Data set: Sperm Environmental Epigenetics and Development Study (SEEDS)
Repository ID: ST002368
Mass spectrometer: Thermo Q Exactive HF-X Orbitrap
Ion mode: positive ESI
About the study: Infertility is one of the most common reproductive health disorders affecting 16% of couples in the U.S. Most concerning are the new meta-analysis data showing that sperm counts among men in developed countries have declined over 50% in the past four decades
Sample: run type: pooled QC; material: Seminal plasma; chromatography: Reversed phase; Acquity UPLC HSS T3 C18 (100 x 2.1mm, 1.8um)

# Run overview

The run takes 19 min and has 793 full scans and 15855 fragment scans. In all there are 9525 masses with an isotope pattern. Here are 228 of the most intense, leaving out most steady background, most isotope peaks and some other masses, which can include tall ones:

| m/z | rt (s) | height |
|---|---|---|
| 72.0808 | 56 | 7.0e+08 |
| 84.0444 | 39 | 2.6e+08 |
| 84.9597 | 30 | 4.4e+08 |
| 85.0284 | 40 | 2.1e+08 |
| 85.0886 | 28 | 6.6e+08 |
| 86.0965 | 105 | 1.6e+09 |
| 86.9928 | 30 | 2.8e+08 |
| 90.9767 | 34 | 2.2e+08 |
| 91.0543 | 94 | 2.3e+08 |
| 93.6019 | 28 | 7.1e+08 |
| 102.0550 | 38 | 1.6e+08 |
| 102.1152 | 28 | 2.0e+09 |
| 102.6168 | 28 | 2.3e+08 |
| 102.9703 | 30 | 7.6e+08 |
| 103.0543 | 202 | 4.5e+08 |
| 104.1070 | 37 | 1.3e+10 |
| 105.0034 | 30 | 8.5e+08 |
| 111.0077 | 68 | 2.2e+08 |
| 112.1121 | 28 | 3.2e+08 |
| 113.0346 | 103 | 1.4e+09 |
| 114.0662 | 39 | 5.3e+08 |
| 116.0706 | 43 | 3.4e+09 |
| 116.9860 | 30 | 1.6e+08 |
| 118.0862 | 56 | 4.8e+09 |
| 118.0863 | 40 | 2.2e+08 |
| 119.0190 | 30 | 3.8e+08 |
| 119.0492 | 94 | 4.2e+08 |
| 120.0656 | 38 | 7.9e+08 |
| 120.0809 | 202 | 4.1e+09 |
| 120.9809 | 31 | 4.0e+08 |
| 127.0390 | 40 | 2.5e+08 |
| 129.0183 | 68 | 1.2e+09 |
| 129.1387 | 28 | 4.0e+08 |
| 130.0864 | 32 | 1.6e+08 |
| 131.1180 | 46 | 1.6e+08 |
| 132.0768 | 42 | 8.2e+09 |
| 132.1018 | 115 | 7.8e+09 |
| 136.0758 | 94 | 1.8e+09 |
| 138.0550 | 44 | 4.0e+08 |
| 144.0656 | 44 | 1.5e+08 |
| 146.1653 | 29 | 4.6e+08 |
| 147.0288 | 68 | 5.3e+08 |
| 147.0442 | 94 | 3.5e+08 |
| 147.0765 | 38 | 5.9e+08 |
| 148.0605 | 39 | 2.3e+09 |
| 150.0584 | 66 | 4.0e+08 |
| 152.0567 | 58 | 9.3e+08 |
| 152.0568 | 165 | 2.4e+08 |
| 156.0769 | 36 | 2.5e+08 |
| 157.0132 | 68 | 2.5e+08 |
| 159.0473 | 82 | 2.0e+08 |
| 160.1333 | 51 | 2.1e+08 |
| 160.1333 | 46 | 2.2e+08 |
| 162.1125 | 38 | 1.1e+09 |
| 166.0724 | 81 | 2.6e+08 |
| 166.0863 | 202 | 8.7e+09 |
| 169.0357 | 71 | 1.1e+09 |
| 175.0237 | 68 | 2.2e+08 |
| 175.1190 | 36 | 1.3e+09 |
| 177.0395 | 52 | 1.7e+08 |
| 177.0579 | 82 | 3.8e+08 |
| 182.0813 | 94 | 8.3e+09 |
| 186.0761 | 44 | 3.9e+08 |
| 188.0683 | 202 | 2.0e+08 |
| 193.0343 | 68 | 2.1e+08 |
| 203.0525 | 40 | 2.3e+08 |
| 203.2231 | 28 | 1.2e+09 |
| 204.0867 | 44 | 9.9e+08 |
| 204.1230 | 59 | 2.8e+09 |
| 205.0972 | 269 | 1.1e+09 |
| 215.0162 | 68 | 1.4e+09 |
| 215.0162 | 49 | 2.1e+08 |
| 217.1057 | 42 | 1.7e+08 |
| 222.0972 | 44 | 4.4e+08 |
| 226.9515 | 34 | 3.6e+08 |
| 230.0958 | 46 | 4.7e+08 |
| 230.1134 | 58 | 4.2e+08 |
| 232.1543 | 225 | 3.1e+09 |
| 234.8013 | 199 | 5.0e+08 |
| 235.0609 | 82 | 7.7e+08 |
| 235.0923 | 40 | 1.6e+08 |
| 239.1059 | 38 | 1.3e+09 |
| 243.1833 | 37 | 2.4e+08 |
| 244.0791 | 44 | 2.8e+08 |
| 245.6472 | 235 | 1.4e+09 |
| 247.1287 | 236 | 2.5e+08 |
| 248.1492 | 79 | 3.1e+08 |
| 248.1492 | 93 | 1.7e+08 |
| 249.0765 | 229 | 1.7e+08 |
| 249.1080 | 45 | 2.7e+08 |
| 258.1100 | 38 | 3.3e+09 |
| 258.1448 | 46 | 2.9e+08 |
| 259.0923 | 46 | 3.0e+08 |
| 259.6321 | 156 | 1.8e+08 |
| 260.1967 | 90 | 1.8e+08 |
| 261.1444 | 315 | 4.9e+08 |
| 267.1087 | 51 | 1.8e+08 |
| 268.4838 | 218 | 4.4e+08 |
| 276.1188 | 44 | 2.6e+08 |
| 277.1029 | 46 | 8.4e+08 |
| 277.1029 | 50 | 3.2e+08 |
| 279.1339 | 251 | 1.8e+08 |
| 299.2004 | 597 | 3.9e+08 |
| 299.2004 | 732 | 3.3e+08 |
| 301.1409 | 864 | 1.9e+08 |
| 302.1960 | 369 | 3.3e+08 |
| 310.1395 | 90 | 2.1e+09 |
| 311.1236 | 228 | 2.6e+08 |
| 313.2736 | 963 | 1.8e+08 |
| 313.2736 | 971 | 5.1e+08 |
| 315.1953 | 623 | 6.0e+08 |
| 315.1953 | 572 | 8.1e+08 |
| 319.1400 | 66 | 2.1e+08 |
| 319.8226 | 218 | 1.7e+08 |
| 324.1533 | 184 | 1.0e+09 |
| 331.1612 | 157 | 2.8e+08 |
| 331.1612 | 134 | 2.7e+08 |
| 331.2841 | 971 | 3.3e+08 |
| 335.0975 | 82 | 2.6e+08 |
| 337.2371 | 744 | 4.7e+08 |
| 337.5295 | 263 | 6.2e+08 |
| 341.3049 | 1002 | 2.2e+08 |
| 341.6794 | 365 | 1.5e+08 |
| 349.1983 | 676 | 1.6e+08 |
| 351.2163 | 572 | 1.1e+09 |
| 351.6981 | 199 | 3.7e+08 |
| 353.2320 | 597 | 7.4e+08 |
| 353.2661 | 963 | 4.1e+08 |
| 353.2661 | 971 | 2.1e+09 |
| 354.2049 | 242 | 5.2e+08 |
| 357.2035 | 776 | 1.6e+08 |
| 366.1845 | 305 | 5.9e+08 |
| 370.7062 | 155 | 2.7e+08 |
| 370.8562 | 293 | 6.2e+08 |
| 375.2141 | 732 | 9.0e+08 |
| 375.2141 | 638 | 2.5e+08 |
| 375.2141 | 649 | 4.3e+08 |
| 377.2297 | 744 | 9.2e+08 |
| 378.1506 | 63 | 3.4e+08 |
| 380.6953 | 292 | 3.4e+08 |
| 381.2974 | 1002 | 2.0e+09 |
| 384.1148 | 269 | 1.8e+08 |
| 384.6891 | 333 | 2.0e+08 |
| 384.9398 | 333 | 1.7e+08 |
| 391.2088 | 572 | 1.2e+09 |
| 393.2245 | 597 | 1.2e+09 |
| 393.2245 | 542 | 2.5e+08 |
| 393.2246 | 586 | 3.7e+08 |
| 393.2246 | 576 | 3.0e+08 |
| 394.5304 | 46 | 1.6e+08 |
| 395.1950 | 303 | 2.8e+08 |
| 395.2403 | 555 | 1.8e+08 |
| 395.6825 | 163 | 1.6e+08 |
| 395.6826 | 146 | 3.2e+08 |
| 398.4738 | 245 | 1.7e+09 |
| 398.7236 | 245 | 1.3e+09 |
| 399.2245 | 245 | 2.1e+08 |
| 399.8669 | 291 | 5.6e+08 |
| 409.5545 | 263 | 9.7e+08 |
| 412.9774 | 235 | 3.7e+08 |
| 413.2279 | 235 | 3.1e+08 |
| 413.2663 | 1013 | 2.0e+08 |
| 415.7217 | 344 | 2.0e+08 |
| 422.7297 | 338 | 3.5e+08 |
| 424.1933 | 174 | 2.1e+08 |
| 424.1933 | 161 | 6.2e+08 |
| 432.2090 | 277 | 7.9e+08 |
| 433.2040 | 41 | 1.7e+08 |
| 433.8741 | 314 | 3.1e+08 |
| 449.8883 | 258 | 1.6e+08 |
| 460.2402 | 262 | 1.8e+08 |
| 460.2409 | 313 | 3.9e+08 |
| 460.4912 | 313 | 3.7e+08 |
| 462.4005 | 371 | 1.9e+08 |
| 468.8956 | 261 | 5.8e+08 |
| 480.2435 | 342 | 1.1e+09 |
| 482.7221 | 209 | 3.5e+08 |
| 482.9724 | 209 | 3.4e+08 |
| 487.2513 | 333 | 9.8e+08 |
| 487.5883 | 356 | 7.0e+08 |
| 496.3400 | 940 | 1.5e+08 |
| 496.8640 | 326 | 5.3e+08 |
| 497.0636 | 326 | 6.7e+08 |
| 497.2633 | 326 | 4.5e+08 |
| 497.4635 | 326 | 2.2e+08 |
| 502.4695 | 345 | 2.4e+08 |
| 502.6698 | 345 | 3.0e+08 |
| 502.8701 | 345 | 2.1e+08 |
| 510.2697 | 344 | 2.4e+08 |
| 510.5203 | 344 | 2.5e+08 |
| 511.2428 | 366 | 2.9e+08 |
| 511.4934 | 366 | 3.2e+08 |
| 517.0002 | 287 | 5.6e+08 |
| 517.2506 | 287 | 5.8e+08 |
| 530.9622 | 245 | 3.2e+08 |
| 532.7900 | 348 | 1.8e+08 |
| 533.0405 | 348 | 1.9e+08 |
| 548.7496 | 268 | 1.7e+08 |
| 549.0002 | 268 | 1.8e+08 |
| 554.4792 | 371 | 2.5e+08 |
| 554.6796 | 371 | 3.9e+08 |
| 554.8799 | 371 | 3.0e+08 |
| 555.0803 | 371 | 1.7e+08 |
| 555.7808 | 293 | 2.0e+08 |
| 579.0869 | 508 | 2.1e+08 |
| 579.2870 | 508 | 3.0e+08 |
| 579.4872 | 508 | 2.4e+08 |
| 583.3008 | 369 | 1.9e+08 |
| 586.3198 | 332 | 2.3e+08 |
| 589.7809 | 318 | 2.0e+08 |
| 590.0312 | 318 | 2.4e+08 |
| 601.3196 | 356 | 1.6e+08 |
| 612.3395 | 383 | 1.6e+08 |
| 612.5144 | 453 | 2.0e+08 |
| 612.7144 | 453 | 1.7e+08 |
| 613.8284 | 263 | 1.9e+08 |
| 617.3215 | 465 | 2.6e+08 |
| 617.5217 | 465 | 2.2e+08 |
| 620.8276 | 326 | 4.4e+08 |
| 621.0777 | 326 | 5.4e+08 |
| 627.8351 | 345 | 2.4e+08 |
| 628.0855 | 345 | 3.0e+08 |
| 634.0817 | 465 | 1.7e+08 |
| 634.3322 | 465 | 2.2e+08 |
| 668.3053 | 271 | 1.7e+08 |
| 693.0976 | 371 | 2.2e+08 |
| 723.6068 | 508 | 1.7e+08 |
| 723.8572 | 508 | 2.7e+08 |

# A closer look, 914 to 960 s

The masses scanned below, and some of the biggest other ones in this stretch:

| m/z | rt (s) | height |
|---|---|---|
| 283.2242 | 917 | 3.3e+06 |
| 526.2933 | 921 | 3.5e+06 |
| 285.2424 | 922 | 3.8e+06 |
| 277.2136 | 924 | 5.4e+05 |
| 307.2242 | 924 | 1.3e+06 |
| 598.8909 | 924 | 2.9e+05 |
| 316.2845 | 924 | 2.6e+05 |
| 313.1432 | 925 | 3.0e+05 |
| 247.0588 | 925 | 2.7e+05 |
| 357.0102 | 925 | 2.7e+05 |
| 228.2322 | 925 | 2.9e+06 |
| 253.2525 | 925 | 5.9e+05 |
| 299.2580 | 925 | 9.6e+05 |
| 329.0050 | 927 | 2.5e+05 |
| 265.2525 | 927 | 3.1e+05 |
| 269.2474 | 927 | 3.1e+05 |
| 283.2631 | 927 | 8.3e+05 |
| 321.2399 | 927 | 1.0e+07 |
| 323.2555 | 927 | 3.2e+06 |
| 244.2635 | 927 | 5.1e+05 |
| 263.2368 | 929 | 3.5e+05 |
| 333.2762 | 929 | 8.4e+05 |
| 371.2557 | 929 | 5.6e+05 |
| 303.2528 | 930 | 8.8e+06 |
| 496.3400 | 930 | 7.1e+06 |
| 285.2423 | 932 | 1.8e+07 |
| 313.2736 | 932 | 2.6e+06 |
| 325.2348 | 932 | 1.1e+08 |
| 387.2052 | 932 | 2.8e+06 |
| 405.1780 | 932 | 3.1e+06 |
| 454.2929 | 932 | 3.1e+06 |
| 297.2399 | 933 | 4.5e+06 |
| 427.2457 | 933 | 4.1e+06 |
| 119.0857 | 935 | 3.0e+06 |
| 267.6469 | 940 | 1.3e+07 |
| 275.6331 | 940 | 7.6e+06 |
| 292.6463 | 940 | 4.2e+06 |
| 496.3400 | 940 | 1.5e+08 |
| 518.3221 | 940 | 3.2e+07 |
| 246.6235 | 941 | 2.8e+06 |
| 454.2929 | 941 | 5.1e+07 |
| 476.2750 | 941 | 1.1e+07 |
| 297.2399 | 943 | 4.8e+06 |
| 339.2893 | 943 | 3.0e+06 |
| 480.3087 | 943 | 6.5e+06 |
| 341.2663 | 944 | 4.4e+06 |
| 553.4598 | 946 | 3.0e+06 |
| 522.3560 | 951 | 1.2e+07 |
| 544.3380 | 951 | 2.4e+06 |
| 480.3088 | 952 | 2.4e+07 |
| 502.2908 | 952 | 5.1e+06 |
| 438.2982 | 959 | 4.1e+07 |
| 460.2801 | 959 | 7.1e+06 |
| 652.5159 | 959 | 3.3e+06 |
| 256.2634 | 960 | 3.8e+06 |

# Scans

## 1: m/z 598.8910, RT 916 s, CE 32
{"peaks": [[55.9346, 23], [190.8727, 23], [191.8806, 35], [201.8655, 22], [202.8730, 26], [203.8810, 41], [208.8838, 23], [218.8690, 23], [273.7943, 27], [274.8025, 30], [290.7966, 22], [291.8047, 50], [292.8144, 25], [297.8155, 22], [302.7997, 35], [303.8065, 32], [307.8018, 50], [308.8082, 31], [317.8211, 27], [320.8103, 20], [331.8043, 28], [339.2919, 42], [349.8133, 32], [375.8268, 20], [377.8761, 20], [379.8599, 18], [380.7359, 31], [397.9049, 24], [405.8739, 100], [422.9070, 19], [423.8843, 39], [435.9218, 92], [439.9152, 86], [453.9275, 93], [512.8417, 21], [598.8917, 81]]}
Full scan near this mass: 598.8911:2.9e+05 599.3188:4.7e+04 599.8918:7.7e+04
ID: Likely inorganic or metal-containing ion.

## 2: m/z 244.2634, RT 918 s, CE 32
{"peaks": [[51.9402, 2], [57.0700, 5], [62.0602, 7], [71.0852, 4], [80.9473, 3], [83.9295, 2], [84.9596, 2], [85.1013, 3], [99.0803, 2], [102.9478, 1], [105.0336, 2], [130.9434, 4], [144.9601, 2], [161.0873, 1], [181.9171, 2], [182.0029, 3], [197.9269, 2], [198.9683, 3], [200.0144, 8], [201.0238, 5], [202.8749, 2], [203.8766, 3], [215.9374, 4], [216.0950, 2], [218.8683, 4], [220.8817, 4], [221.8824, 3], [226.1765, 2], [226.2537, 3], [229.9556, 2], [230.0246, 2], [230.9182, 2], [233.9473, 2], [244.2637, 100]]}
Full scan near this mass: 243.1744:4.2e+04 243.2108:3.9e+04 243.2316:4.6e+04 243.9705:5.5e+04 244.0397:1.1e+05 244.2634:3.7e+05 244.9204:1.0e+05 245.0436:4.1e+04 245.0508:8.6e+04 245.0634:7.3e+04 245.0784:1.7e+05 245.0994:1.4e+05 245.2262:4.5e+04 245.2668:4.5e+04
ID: C15H34NO+; most likely C15H33NO as [M+H]+. No structure assigned.

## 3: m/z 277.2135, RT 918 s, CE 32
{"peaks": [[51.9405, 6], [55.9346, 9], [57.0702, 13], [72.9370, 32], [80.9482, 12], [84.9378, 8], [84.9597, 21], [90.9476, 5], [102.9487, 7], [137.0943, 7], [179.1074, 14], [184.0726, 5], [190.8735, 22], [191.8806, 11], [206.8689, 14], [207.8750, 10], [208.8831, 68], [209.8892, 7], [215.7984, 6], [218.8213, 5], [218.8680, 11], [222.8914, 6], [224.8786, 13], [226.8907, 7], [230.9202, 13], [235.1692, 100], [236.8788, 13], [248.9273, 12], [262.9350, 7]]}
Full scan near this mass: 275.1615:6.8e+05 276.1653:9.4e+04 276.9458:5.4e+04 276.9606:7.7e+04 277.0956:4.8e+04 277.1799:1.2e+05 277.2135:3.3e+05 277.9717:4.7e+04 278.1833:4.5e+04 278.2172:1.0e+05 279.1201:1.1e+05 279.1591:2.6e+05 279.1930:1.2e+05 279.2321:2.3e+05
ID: The ion is C16H30NaO2+. This ion alone may not settle the call. Much of the strong signal is not assigned to this ion.

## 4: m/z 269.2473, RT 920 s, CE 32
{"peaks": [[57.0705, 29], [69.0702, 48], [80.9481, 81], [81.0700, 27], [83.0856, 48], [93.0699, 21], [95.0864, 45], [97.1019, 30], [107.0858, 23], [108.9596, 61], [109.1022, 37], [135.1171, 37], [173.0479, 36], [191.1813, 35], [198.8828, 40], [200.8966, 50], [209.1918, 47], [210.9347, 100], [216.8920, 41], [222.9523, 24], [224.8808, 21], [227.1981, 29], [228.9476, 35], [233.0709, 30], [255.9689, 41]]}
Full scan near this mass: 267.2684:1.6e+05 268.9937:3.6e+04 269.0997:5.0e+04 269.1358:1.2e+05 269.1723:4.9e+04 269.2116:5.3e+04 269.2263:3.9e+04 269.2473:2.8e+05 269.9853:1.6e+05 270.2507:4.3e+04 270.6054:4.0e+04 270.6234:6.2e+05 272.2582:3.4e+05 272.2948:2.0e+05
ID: C17H33O2+; most likely C17H32O2 as [M+H]+. No structure assigned. The spectrum may be mixed.

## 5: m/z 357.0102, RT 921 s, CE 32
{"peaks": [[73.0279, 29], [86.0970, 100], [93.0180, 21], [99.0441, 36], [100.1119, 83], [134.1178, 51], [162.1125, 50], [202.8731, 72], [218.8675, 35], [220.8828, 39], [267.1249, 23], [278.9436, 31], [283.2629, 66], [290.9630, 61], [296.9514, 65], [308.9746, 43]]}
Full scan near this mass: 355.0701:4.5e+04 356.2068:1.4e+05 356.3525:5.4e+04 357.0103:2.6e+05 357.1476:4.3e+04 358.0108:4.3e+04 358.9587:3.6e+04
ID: Likely inorganic or metal-containing ion.

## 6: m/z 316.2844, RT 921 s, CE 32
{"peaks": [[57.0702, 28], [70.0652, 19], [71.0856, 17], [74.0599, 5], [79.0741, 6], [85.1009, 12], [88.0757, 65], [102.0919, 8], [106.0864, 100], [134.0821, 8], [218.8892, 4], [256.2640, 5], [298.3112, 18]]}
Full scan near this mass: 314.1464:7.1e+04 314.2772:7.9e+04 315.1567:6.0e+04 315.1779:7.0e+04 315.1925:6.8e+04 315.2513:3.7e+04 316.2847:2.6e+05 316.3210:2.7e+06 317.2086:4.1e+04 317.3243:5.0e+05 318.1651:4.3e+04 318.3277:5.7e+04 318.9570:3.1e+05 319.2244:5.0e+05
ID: C18H38NO3+; most likely C18H37NO3 as [M+H]+. No structure assigned. The spectrum may be mixed.
Possible structures for C18H37NO3 [M+H]+ (probability): N,N-bis(2-hydroxyethyl)tetradecanamide, CCCCCCCCCCCCCC(=O)N(CCO)CCO (25%) | other (75%)
Peak assignments: 57.0702: C4H9+ | 70.0652: C4H8N+ | 71.0856: C5H11+ | 74.0599: C3H8NO+ | 85.1009: C6H13+ | 88.0757: C4H10NO+ | 102.0919: C5H12NO+ | 106.0864: C4H12NO2+ | 134.0821: C5H12NO3+ | 256.2640: C16H34NO+ loss of C2H4O2

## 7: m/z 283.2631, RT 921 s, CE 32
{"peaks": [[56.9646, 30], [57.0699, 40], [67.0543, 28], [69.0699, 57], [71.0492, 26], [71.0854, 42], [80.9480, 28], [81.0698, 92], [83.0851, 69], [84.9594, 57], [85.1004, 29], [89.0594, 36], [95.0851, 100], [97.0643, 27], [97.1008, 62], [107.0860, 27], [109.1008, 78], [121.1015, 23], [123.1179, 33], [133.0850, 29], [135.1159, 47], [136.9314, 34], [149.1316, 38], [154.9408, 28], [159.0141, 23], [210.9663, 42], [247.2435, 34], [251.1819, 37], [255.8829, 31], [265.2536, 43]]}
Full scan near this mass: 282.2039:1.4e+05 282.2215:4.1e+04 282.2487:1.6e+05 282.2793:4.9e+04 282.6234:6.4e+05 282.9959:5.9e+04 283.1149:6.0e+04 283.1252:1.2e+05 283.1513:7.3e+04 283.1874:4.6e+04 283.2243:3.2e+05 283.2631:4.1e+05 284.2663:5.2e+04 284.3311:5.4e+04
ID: Precursor loses H2O to 265.2536. By mass alone: 109.1008 C8H13+, 97.1008 C7H13+, 95.0851 C7H11+, 89.0594 C4H9O2+, 83.0851 C6H11+, 81.0698 C6H9+, 71.0854 C5H11+, 71.0492 C4H7O+, 69.0699 C5H9+, 67.0543 C5H7+, 57.0699 C4H9+. Often a marker: 89.0594 (polyethylene glycol unit); isomers are possible. No formula scored well. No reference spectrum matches. The spectrum may be mixed.

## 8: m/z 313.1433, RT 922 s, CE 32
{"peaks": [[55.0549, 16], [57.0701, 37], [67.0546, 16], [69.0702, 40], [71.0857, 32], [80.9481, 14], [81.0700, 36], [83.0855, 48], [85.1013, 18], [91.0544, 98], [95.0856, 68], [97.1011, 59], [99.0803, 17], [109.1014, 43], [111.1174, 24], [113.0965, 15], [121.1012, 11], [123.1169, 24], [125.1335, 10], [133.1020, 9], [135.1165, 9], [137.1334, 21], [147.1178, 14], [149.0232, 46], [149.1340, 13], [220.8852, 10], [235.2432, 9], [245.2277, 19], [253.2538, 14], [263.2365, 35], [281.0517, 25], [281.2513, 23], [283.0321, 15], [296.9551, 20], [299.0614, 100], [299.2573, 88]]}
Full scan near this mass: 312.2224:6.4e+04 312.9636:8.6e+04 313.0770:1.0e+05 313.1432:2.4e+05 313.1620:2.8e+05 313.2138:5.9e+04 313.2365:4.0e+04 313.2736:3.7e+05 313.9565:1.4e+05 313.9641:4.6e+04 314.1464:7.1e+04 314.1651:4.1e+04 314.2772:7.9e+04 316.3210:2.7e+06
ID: By mass alone: 135.1165 C10H15+, 123.1169 C9H15+, 121.1012 C9H13+, 113.0965 C7H13O+, 111.1174 C8H15+, 109.1014 C8H13+, 99.0803 C6H11O+, 97.1011 C7H13+, 95.0856 C7H11+, 91.0544 C7H7+, 85.1013 C6H13+, 83.0855 C6H11+, 81.0700 C6H9+, 71.0857 C5H11+, 69.0702 C5H9+, 67.0546 C5H7+, 57.0701 C4H9+. Often a marker: 91.0544 (benzyl or tropylium); isomers are possible. No formula scored well. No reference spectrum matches. The spectrum may be mixed.

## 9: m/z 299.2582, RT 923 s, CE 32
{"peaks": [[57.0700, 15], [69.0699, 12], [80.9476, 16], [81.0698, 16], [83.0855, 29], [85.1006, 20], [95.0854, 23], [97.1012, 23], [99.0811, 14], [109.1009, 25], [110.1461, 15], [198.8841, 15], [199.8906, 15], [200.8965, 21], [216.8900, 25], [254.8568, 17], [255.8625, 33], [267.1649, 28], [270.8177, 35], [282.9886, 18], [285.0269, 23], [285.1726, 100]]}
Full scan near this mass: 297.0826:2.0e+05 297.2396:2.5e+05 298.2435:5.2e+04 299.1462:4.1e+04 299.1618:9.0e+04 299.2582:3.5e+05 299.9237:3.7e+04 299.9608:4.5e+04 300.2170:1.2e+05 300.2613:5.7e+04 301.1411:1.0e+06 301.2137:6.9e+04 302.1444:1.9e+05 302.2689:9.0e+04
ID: The ion is C18H35O3+. A better scan would help confirm this. Much of the strong signal is not assigned to this ion.

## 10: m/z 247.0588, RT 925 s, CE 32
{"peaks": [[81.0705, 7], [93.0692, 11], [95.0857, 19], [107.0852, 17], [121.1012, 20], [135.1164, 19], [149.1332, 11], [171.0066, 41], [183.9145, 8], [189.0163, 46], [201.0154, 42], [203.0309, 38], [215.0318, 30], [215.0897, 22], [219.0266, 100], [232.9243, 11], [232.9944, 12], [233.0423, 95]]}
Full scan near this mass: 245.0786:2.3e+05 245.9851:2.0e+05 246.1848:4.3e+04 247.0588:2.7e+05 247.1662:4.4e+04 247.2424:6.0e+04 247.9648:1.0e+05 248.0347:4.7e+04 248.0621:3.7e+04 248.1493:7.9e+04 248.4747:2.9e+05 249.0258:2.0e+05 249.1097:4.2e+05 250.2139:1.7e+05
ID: Precursor loses C2H4 to 219.0266, CH4O to 215.0318. By mass alone: 107.0852 C8H11+, 95.0857 C7H11+, 81.0705 C6H9+. No formula scored well. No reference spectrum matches.

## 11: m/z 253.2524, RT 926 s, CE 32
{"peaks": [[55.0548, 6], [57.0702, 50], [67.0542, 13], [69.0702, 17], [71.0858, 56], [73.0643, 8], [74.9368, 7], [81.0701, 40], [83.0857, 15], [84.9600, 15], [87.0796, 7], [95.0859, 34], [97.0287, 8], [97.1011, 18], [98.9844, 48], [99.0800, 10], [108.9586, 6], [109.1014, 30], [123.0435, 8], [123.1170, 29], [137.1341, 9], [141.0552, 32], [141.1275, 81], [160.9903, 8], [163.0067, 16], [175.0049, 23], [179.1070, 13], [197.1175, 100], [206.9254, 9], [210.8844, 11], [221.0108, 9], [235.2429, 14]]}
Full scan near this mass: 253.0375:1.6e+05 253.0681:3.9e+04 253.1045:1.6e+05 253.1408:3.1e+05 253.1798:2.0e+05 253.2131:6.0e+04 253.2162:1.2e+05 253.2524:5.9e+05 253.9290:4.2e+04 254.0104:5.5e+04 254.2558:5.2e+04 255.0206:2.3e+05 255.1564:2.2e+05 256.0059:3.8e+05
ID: The ion is C17H33O+. The spectrum may be mixed.
Peak assignments: 55.0548: C4H7+ | 57.0702: C4H9+ | 67.0542: C5H7+ | 69.0702: C5H9+ | 71.0858: C5H11+ | 73.0643: C4H9O+ | 81.0701: C6H9+ | 83.0857: C6H11+ | 87.0796: C5H11O+ | 95.0859: C7H11+ | 97.1011: C7H13+ | 99.0800: C6H11O+ | 109.1014: C8H13+ | 123.1170: C9H15+ | 141.1275: C9H17O+ | 235.2429: C17H31+ loss of H2O

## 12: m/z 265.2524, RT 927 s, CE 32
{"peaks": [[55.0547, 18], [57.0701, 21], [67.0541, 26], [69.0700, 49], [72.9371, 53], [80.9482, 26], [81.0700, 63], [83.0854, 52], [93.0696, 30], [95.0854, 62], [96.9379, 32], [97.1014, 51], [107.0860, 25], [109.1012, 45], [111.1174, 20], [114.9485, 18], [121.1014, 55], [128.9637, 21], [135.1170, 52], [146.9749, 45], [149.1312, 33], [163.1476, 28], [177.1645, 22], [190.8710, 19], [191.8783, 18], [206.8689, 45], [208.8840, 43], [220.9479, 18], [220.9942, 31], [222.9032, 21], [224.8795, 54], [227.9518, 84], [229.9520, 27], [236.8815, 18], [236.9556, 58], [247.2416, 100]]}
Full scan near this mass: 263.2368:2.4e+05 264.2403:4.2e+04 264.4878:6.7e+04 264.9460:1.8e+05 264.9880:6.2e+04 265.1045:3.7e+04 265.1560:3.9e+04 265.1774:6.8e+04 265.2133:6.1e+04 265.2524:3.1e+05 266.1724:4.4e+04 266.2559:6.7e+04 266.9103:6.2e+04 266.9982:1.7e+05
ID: Precursor loses H2O to 247.2416. By mass alone: 135.1170 C10H15+, 121.1014 C9H13+, 111.1174 C8H15+, 109.1012 C8H13+, 107.0860 C8H11+, 97.1014 C7H13+, 95.0854 C7H11+, 93.0696 C7H9+, 83.0854 C6H11+, 81.0700 C6H9+, 69.0700 C5H9+, 67.0541 C5H7+, 57.0701 C4H9+, 55.0547 C4H7+. No formula scored well. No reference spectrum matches. The spectrum may be mixed.

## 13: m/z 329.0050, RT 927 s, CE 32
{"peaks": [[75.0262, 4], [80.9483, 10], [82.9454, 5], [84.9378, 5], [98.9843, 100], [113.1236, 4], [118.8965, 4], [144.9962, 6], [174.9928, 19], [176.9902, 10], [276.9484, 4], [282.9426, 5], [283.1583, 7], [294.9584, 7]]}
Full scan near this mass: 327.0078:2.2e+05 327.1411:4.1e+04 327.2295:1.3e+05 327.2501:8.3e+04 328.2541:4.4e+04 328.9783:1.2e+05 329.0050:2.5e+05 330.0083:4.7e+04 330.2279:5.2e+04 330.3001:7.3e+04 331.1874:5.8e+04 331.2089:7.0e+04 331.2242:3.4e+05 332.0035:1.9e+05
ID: Likely inorganic or metal-containing ion.

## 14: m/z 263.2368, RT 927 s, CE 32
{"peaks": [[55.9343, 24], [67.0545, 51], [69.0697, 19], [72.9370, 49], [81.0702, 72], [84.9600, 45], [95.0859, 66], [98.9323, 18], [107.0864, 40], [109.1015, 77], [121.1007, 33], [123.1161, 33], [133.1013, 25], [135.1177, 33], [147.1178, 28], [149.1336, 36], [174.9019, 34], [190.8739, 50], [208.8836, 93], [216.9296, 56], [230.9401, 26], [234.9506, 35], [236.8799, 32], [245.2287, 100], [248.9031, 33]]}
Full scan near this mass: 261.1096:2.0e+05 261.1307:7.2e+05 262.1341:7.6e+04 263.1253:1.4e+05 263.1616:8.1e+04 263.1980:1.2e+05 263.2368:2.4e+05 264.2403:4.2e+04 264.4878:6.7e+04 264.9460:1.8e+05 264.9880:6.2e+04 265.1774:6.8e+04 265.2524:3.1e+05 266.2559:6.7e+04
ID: The ion is C18H31O+. The spectrum may be mixed.

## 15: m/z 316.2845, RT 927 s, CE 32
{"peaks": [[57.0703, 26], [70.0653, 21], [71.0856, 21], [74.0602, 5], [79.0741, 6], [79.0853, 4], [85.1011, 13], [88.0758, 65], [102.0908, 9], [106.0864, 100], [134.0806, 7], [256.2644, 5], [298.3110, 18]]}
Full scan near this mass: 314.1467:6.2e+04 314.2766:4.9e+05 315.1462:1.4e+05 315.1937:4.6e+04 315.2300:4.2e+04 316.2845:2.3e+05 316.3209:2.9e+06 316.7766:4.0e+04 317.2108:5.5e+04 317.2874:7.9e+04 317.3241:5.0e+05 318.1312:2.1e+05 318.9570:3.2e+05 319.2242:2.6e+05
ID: C18H38NO3+; most likely C18H37NO3 as [M+H]+. No structure assigned. The spectrum may be mixed.
Possible structures for C18H37NO3 [M+H]+ (probability): N,N-bis(2-hydroxyethyl)tetradecanamide, CCCCCCCCCCCCCC(=O)N(CCO)CCO (25%) | other (75%)
Peak assignments: 57.0703: C4H9+ | 70.0653: C4H8N+ | 71.0856: C5H11+ | 74.0602: C3H8NO+ | 85.1011: C6H13+ | 88.0758: C4H10NO+ | 102.0908: C5H12NO+ | 106.0864: C4H12NO2+ | 134.0806: C5H12NO3+ | 256.2644: C16H34NO+ loss of C2H4O2

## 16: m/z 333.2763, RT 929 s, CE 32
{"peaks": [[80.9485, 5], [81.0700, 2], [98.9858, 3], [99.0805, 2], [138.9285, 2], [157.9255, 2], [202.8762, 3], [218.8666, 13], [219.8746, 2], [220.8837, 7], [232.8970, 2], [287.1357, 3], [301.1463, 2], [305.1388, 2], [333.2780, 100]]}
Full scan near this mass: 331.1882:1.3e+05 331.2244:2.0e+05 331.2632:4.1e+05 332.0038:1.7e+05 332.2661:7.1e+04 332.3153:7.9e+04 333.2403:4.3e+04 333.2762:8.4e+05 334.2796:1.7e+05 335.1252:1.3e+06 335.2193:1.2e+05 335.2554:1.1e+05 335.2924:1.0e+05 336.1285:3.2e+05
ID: By mass alone: 99.0805 C6H11O+, 81.0700 C6H9+. No formula scored well. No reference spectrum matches.

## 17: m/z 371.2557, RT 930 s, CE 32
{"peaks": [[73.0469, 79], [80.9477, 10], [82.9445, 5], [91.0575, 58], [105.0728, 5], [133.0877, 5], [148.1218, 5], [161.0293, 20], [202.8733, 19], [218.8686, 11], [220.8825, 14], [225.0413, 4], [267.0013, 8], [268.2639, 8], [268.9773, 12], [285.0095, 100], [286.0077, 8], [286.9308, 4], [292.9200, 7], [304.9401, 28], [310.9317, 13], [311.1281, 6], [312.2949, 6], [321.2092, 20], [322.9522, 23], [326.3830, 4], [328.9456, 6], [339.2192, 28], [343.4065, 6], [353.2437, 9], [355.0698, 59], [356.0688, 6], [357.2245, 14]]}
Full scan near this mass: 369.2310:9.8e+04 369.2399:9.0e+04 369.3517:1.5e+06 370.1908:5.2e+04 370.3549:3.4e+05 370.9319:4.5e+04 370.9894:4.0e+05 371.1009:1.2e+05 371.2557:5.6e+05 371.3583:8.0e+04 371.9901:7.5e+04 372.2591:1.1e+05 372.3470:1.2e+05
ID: Likely siloxane background ion. The spectrum may be mixed.

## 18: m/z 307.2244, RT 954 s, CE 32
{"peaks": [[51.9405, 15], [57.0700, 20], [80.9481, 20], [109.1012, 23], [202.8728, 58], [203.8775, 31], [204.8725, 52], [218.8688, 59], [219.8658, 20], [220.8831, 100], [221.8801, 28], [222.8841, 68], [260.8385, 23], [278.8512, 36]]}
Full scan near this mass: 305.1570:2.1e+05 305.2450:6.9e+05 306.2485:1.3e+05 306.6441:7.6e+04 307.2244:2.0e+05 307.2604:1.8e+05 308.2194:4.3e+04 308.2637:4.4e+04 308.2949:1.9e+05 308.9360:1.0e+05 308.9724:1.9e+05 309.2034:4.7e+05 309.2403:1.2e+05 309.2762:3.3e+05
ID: The ion is C17H32NaO3+. This ion alone may not settle the call. Much of the strong signal is not assigned to this ion. The spectrum may be mixed.

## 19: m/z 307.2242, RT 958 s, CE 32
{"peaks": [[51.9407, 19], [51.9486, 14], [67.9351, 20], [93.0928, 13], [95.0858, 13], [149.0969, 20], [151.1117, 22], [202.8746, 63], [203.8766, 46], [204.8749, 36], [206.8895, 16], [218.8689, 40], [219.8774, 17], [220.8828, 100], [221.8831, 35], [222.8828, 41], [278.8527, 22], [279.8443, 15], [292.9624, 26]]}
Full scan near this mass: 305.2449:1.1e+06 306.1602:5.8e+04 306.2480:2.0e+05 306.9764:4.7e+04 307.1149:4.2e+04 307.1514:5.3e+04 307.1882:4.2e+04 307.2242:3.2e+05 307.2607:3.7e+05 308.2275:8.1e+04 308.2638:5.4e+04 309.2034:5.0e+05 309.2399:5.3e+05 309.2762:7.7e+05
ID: By mass alone: 95.0858 C7H11+. No formula scored well. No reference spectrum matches. The spectrum may be mixed.

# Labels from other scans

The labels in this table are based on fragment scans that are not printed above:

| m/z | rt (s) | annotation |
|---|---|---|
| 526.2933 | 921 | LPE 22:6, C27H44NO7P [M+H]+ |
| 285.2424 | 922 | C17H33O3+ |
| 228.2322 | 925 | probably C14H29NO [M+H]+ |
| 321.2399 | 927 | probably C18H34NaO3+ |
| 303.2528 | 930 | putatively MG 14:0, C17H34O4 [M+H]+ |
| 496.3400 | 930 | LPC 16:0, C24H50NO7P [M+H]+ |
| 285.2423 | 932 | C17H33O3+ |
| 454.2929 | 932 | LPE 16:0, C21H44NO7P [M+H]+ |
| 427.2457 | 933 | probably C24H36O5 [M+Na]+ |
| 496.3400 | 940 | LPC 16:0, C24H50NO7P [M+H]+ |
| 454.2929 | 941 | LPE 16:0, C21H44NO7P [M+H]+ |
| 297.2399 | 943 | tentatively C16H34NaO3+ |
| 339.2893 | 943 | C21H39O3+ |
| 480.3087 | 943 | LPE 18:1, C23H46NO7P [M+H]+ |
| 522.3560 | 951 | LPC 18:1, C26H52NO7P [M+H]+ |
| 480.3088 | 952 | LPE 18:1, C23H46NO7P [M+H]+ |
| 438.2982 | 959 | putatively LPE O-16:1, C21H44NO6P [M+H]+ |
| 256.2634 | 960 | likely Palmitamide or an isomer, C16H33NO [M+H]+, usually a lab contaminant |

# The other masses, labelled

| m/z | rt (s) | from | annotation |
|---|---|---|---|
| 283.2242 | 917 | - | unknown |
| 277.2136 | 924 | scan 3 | probably C16H30NaO2+ (the spectrum may be mixed) |
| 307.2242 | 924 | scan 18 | probably C17H32NaO3+ (the spectrum may be mixed) |
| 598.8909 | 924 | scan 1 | probably an inorganic or metal-containing ion |
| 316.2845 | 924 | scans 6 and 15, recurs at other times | probably C18H37NO3 [M+H]+ (the spectrum may be mixed) (perhaps background, or a peak's tail) |
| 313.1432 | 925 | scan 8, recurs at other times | unknown (perhaps background, or a peak's tail) |
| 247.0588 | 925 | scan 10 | unknown |
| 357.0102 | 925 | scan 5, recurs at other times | probably an inorganic or metal-containing ion (perhaps background, or a peak's tail) |
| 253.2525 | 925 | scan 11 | C17H33O+ (the spectrum may be mixed) |
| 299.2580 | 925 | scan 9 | probably C18H35O3+ (the spectrum may be mixed) |
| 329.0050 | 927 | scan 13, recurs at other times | probably an inorganic or metal-containing ion (perhaps background, or a peak's tail) |
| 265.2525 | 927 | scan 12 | unknown |
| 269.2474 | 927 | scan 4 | probably C17H32O2 [M+H]+ (the spectrum may be mixed) |
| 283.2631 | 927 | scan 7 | unknown |
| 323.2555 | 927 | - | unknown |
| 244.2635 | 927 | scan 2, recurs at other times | probably C15H33NO [M+H]+ (perhaps background, or a peak's tail) |
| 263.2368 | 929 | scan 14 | probably C18H31O+ (the spectrum may be mixed) |
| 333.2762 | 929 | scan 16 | unknown |
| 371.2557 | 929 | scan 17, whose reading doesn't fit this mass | unknown |
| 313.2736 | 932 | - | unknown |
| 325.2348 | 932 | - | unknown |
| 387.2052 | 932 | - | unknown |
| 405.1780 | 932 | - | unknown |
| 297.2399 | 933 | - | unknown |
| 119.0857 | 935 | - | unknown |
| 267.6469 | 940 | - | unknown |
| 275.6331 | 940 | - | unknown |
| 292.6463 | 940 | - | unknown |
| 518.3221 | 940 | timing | probably [M+Na]+ of the molecule that gives 496.3400 (LPC 16:0) |
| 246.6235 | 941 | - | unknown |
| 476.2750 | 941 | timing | probably [M+Na]+ of the molecule that gives 454.2929 (LPE 16:0) |
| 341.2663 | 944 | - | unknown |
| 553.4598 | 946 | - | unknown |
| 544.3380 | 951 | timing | probably [M+Na]+ of the molecule that gives 522.3560 (LPC 18:1) |
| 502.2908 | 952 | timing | probably [M+Na]+ of the molecule that gives 480.3088 (LPE 18:1) |
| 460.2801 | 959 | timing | probably [M+Na]+ of the molecule that gives 438.2982 (putatively LPE O-16:1) |
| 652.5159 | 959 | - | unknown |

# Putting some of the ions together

- At 940 s, 2 masses probably come from one molecule, LPC 16:0 (C24H50NO7P): 496.3400 [M+H]+ and 518.3221 [M+Na]+.
- At 941 s, 2 masses probably come from one molecule, LPE 16:0 (C21H44NO7P): 454.2929 [M+H]+ and 476.2750 [M+Na]+.
- At 951 s, 2 masses probably come from one molecule, LPC 18:1 (C26H52NO7P): 522.3560 [M+H]+ and 544.3380 [M+Na]+.
- At 952 s, 2 masses probably come from one molecule, LPE 18:1 (C23H46NO7P): 480.3088 [M+H]+ and 502.2908 [M+Na]+.
- At 959 s, 2 masses probably come from one molecule, putatively LPE O-16:1 (C21H44NO6P): 438.2982 [M+H]+ and 460.2801 [M+Na]+.